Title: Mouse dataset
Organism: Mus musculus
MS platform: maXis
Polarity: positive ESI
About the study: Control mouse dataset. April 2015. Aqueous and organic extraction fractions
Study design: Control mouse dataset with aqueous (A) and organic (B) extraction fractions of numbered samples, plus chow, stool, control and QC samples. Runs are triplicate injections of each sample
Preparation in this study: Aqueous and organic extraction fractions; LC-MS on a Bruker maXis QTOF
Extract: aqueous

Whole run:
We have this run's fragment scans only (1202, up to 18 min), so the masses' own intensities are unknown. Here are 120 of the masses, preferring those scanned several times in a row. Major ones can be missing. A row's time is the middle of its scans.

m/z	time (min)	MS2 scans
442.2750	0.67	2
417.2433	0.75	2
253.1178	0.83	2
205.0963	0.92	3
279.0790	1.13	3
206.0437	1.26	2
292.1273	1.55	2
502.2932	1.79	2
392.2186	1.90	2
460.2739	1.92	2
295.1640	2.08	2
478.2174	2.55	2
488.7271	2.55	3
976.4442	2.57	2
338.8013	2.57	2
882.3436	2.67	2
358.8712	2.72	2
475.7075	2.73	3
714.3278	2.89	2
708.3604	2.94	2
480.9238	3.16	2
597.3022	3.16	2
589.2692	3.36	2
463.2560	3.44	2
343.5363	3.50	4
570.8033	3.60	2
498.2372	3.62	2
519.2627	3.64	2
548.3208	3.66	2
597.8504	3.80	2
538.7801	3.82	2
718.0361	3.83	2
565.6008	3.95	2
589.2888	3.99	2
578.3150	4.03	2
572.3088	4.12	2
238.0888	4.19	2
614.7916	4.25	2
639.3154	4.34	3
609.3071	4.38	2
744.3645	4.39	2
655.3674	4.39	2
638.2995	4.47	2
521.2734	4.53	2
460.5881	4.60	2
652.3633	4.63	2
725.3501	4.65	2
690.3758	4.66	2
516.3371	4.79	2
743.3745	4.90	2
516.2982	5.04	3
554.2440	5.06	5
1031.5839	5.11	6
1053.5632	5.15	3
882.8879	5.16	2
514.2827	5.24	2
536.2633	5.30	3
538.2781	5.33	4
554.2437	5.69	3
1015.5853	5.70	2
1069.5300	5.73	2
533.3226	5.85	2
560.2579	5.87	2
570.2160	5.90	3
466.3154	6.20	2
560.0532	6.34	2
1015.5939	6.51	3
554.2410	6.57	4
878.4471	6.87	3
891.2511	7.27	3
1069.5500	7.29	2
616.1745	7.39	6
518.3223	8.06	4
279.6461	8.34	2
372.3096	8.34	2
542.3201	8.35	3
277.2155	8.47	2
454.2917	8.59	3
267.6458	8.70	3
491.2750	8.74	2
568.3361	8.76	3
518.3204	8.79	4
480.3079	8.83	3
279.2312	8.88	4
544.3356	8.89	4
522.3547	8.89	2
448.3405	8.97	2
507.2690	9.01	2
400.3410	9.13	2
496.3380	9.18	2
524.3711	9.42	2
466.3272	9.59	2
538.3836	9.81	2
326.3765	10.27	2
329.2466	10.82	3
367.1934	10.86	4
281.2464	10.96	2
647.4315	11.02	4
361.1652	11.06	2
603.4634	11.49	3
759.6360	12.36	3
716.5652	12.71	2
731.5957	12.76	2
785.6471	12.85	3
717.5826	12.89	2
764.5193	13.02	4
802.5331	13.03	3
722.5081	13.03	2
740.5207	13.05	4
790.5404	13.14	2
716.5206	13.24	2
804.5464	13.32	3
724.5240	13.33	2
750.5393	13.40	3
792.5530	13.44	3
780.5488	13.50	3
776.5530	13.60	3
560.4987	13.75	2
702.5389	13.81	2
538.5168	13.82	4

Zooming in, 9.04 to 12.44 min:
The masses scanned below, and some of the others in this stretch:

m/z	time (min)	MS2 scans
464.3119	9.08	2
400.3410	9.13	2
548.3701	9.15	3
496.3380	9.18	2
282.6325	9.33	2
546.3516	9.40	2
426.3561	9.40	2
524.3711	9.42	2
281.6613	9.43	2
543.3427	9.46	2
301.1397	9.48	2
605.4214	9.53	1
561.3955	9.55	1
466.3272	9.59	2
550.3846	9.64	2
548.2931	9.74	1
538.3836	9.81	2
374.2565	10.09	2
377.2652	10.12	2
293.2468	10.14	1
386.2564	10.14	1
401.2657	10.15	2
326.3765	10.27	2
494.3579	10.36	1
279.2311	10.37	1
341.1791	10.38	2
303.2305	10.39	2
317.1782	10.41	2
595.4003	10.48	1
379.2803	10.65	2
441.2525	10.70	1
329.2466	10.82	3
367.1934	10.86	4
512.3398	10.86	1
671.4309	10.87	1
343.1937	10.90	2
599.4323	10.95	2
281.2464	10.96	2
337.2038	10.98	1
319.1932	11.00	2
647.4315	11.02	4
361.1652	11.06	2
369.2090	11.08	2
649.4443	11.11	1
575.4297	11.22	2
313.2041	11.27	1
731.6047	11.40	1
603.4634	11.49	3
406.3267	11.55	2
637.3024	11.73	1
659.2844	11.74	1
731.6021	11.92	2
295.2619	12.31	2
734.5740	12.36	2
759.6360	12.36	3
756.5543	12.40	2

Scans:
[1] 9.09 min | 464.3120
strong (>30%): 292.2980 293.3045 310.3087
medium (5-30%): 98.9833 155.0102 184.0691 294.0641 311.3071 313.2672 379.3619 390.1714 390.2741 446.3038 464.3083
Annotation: Ion C23H47NO6P+, likely [M+H]+ of C23H46NO6P; structure open. Confidence 0.92.
Candidates for C23H46NO6P [M+H]+, with the chance of each: 14% CCCCCC=CCC=CCCCCCCCCNCCOP(=O)(O)OCC(O)CO (in silico); 86% not listed
Peak formulas, by exact mass: 98.9833: H4O4P+; 155.0102: C3H8O5P+; 292.2980: C20H38N+; 310.3087: C20H40NO+; 390.2741: C20H41NO4P+ loss of C3H6O2; 446.3038: C23H45NO5P+ loss of H2O; 464.3083: C23H47NO6P+ precursor

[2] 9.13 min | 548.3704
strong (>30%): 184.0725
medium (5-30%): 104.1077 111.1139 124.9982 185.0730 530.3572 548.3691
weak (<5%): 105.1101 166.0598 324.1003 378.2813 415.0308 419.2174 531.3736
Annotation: Level 3: LPC 20:2 | C28H54NO7P | [M+H]+.
Peak formulas, by exact mass: 104.1077: C5H14NO+; 124.9982: C2H6O4P+; 184.0725: C5H15NO4P+; 530.3572: C28H53NO6P+ loss of H2O; 548.3691: C28H55NO7P+ precursor

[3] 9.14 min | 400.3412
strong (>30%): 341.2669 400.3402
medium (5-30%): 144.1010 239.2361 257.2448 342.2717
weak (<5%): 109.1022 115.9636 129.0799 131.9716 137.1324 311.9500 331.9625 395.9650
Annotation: The ion is C23H46NO4+. Confidence 1.00. Likely class: Fatty Acyls.
Peak formulas, by exact mass: 109.1022: C8H13+; 137.1324: C10H17+; 144.1010: C7H14NO2+; 239.2361: C16H31O+; 257.2448: C16H33O2+; 341.2669: C20H37O4+ loss of C3H9N; 400.3402: C23H46NO4+ precursor

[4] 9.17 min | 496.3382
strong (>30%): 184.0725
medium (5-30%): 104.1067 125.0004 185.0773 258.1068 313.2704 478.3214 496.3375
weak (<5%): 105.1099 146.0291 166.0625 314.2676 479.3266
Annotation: Fragments are those of a lysophosphatidylcholine. Mass fits LPC 16:0, C24H50NO7P, as [M+H]+.
Peak formulas, by exact mass: 104.1067: C5H14NO+; 125.0004: C2H6O4P+; 184.0725: C5H15NO4P+; 258.1068: C8H21NO6P+; 313.2704: C19H37O3+; 314.2676: C18H36NO3+; 496.3375: C24H51NO7P+ precursor

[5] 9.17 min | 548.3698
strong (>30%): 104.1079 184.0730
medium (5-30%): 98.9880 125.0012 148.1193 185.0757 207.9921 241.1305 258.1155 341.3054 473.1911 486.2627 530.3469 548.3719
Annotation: LPC 20:2, C28H54NO7P, [M+H]+; lysophosphatidylcholine by its class-specific fragments. The chain is known only by its carbons and double bonds.
Peak formulas, by exact mass: 104.1079: C5H14NO+; 184.0730: C5H15NO4P+; 341.3054: C21H41O3+; 548.3719: C28H55NO7P+ precursor

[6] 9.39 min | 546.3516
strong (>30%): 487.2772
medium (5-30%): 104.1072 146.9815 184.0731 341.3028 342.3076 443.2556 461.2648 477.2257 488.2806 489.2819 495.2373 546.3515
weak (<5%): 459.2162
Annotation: C26H54NO7P, [M+Na]+: LPC 18:0 or an isomer (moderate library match).
Peak formulas, by exact mass: 104.1072: C5H14NO+; 146.9815: C2H5NaO4P+; 341.3028: C21H41O3+; 487.2772: C23H45NaO7P+ loss of C3H9N; 546.3515: C26H54NNaO7P+ precursor

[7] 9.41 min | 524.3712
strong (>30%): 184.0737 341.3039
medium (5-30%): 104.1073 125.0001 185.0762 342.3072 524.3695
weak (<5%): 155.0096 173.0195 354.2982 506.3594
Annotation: Comes out with scan 6, and together they fit one molecule, C26H54NO7P, as [M+Na]+ there and [M+H]+ here. Fragments are those of a lysophosphatidylcholine. Mass fits LPC 18:0, C26H54NO7P, as [M+H]+. The spectrum gives chain length, not branching or attachment site.
Peak formulas, by exact mass: 104.1073: C5H14NO+; 125.0001: C2H6O4P+; 155.0096: C3H8O5P+; 341.3039: C21H41O3+; 506.3594: C26H53NO6P+ loss of H2O; 524.3695: C26H55NO7P+ precursor

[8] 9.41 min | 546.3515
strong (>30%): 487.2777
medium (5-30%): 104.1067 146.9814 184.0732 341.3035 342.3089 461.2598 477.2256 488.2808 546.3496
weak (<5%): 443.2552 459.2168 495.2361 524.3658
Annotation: Comes out with scan 7, and together they fit one molecule, C26H54NO7P, as [M+H]+ there and [M+Na]+ here. Tentative: LPC 18:0 (C26H54NO7P, [M+Na]+). Belongs to lysophosphatidylcholine.
Peak formulas, by exact mass: 104.1067: C5H14NO+; 146.9814: C2H5NaO4P+; 341.3035: C21H41O3+; 487.2777: C23H45NaO7P+ loss of C3H9N; 546.3496: C26H54NNaO7P+ precursor

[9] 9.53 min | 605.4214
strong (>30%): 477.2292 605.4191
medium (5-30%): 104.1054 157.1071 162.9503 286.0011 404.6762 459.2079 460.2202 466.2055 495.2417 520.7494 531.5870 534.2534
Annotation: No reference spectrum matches. No confident formula. Low-mass fragments fit 104.1054 C5H14NO+. Possible markers: 104.1054 (choline).

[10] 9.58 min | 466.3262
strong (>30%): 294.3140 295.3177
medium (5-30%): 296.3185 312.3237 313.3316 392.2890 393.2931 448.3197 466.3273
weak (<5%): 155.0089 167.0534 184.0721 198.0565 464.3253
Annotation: Ion C23H49NO6P+, likely [M+H]+ of C23H48NO6P; structure open. Confidence 0.94. Likely class: Glycerophospholipids.
Candidates for C23H48NO6P [M+H]+, with the chance of each: 9% CCCCCCCCC=CCCCCCCCCNCCOP(=O)(O)OCC(O)CO (in silico); 91% not listed
Peak formulas, by exact mass: 155.0089: C3H8O5P+; 184.0721: C5H15NO4P+; 294.3140: C20H40N+; 312.3237: C20H42NO+; 392.2890: C20H43NO4P+ loss of C3H6O2; 448.3197: C23H47NO5P+ loss of H2O

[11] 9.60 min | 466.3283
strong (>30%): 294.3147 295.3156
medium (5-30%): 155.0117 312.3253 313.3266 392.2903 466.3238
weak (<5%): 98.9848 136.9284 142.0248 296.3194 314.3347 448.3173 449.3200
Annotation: Ion C23H49NO6P+, likely [M+H]+ of C23H48NO6P; structure open. Confidence 0.96. Likely class: Glycerophospholipids.
Candidates for C23H48NO6P [M+H]+, with the chance of each: 9% CCCCCCCCC=CCCCCCCCCNCCOP(=O)(O)OCC(O)CO (in silico); 91% not listed
Peak formulas, by exact mass: 294.3147: C20H40N+; 312.3253: C20H42NO+; 392.2903: C20H43NO4P+ loss of C3H6O2; 466.3238: C23H49NO6P+ precursor

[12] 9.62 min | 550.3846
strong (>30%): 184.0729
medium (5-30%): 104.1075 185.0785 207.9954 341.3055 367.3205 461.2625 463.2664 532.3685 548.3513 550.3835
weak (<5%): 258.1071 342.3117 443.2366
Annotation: lysophosphatidylcholine; LPC 20:1; C28H56NO7P; [M+H]+.
Peak formulas, by exact mass: 104.1075: C5H14NO+; 184.0729: C5H15NO4P+; 258.1071: C8H21NO6P+; 341.3055: C21H41O3+; 367.3205: C23H43O3+; 550.3835: C28H57NO7P+ precursor

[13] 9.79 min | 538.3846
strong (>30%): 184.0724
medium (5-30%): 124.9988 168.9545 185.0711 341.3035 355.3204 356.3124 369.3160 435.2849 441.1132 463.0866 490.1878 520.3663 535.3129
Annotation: Lipid: LPC 19:0 (C27H56NO7P, [M+H]+).
Peak formulas, by exact mass: 124.9988: C2H6O4P+; 184.0724: C5H15NO4P+; 341.3035: C21H41O3+; 355.3204: C22H43O3+; 356.3124: C21H42NO3+; 369.3160: C26H41O+; 435.2849: C22H44O6P+

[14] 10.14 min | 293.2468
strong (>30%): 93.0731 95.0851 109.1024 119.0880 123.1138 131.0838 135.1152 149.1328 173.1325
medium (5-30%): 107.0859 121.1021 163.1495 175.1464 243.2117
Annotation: The ion is C19H33O2+.

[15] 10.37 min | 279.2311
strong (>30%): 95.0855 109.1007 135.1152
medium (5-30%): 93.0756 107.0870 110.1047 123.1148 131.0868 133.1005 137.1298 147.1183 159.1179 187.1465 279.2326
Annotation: The ion is C18H31O2+. Confidence 0.97.
Peak formulas, by exact mass: 95.0855: C7H11+; 109.1007: C8H13+; 123.1148: C9H15+; 133.1005: C10H13+; 135.1152: C10H15+; 279.2326: C18H31O2+ precursor

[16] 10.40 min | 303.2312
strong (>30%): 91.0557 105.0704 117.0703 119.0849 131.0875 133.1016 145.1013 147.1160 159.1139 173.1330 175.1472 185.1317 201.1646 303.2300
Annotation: The ion is C20H31O2+. Confidence 1.00.
Peak formulas, by exact mass: 105.0704: C8H9+; 117.0703: C9H9+; 119.0849: C9H11+; 133.1016: C10H13+; 145.1013: C11H13+; 147.1160: C11H15+; 173.1330: C13H17+; 175.1472: C13H19+; 185.1317: C14H17+; 201.1646: C15H21+; 303.2300: C20H31O2+ precursor

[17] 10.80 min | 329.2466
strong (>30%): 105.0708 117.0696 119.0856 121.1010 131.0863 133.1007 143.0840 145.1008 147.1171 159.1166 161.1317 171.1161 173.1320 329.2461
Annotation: The ion is C22H33O2+. Confidence 1.00.
Peak formulas, by exact mass: 105.0708: C8H9+; 117.0696: C9H9+; 119.0856: C9H11+; 121.1010: C9H13+; 131.0863: C10H11+; 133.1007: C10H13+; 143.0840: C11H11+; 145.1008: C11H13+; 147.1171: C11H15+; 159.1166: C12H15+; 161.1317: C12H17+; 171.1161: C13H15+; 173.1320: C13H17+; 329.2461: C22H33O2+ precursor

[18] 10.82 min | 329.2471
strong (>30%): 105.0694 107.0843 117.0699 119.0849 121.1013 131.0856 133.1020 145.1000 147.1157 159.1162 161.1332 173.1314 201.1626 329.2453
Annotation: [M+H]+ of C22H32O2. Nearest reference: FA 22:6; the fit is partial.
Peak formulas, by exact mass: 105.0694: C8H9+; 107.0843: C8H11+; 117.0699: C9H9+; 119.0849: C9H11+; 121.1013: C9H13+; 131.0856: C10H11+; 133.1020: C10H13+; 145.1000: C11H13+; 147.1157: C11H15+; 159.1162: C12H15+; 161.1332: C12H17+; 173.1314: C13H17+; 201.1626: C15H21+; 329.2453: C22H33O2+ precursor

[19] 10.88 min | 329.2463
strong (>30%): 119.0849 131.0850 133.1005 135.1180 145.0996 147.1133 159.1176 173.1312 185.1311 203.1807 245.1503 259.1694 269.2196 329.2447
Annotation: The ion is C22H33O2+. Confidence 1.00.
Peak formulas, by exact mass: 119.0849: C9H11+; 131.0850: C10H11+; 133.1005: C10H13+; 145.0996: C11H13+; 159.1176: C12H15+; 173.1312: C13H17+; 185.1311: C14H17+; 245.1503: C16H21O2+ loss of C6H12; 259.1694: C17H23O2+ loss of C5H10; 329.2447: C22H33O2+ precursor

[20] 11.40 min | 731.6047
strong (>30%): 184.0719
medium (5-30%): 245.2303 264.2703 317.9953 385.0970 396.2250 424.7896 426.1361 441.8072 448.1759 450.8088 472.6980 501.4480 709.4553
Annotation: [M+H]+ of SM 36:1;O2, C41H83N2O6P (rule-based lipid annotation).
Peak formulas, by exact mass: 184.0719: C5H15NO4P+

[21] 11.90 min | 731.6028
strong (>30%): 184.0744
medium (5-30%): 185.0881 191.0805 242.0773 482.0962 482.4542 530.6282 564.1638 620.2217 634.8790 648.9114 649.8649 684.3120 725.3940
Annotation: [M+H]+ of SM 36:1;O2, C41H83N2O6P (rule-based lipid annotation).
Peak formulas, by exact mass: 191.0805: C10H11N2O2+; 242.0773: C7H17NO6P+; 482.4542: C30H60NO3+

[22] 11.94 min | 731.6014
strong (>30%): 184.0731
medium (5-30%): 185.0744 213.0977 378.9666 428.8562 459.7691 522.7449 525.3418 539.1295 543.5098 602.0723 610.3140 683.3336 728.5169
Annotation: [M+H]+ of SM 36:1;O2, C41H83N2O6P (rule-based lipid annotation).
Peak formulas, by exact mass: 184.0731: C5H15NO4P+; 213.0977: C6H18N2O4P+

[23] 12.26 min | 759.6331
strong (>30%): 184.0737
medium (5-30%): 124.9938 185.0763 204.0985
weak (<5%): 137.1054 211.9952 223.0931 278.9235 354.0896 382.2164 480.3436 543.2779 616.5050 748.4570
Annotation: SM 38:1;O2, C43H87N2O6P, [M+H]+; sphingomyelin by its class-specific fragments.
Peak formulas, by exact mass: 137.1054: C8H13N2+; 480.3436: C24H51NO6P+; 616.5050: C35H71NO5P+

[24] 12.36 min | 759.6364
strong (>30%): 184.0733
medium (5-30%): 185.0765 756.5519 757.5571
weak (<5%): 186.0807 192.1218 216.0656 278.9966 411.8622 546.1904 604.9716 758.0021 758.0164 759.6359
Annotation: sphingomyelin; SM 38:1;O2; C43H87N2O6P; [M+H]+.

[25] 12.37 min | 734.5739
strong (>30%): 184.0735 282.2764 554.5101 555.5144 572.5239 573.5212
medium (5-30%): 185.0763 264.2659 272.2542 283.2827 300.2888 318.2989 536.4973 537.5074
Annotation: C40H79NO10, [M+H]+: HexCer 34:0;O4 or an isomer (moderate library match).
Peak formulas, by exact mass: 264.2659: C18H34N+; 282.2764: C18H36NO+; 300.2888: C18H38NO2+; 318.2989: C18H40NO3+; 536.4973: C34H66NO3+; 554.5101: C34H68NO4+

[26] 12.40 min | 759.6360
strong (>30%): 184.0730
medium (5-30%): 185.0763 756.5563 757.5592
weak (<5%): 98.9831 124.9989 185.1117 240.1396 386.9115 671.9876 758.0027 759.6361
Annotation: Level 3: SM 38:1;O2 | C43H87N2O6P | [M+H]+.
Peak formulas, by exact mass: 184.0730: C5H15NO4P+; 759.6361: C43H88N2O6P+ precursor

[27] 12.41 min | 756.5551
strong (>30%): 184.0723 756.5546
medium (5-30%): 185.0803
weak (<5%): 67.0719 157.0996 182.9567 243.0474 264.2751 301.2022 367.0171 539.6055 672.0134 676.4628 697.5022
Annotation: Appears at about the same time as scan 25, and together they fit one molecule, C40H79NO10, as [M+H]+ there and [M+Na]+ here. Without that clue: Lipid: PC 34:3 (C42H78NO8P, [M+H]+).
Peak formulas, by exact mass: 184.0723: C5H15NO4P+; 185.0803: C9H13O4+; 676.4628: C39H67NO6P+; 756.5546: C42H79NO8P+ precursor

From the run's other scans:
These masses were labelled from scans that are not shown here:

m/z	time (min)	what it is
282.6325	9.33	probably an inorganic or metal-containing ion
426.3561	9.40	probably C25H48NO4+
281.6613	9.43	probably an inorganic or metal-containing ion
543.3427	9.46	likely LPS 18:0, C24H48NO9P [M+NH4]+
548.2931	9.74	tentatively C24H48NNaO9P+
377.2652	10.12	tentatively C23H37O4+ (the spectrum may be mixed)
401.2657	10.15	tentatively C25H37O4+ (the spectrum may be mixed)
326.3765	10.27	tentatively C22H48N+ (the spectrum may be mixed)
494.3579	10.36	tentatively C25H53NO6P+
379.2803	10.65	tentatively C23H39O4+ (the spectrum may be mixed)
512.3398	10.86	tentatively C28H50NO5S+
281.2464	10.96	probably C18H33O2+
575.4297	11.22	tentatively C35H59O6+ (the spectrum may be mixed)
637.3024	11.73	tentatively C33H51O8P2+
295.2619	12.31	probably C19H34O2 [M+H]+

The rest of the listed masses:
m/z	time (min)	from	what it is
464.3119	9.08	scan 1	probably C23H46NO6P [M+H]+
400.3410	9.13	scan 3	C23H46NO4+
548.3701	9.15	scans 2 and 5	LPC 20:2, C28H54NO7P [M+H]+
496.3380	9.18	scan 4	LPC 16:0, C24H50NO7P [M+H]+
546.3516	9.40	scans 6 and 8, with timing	probably [M+Na]+ of the molecule that gives 524.3711 (LPC 18:0)
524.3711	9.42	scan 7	LPC 18:0, C26H54NO7P [M+H]+
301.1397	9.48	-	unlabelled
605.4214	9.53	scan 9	unlabelled
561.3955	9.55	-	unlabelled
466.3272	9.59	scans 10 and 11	probably C23H48NO6P [M+H]+
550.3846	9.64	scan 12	LPC 20:1, C28H56NO7P [M+H]+
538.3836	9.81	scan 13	LPC 19:0, C27H56NO7P [M+H]+
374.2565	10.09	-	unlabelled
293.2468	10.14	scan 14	probably C19H33O2+
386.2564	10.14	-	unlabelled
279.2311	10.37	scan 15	C18H31O2+
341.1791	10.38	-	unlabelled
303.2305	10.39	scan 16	C20H31O2+
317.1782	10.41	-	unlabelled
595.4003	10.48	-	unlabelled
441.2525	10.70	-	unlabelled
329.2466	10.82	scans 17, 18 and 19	tentatively FA 22:6 or an isomer, C22H32O2 [M+H]+
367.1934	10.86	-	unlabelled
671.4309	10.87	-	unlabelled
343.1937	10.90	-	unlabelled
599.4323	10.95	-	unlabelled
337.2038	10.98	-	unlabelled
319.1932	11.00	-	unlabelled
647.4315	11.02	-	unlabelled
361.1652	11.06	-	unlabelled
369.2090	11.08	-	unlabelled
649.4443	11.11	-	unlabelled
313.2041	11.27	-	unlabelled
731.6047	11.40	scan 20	SM 36:1;O2, C41H83N2O6P [M+H]+
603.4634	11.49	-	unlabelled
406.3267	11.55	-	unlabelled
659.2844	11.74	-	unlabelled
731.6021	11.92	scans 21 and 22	SM 36:1;O2, C41H83N2O6P [M+H]+
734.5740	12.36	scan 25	tentatively HexCer 34:0;O4 or an isomer, C40H79NO10 [M+H]+
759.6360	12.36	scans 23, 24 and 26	SM 38:1;O2, C43H87N2O6P [M+H]+
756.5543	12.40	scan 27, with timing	PC 34:3, C42H78NO8P [M+H]+, though it may just be [M+Na]+ of the molecule that gives 734.5740 (tentatively HexCer 34:0;O4 or an isomer)

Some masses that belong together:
- At 9.42 min, 2 masses probably come from one molecule, LPC 18:0 (C26H54NO7P): 524.3711 [M+H]+ and 546.3516 [M+Na]+.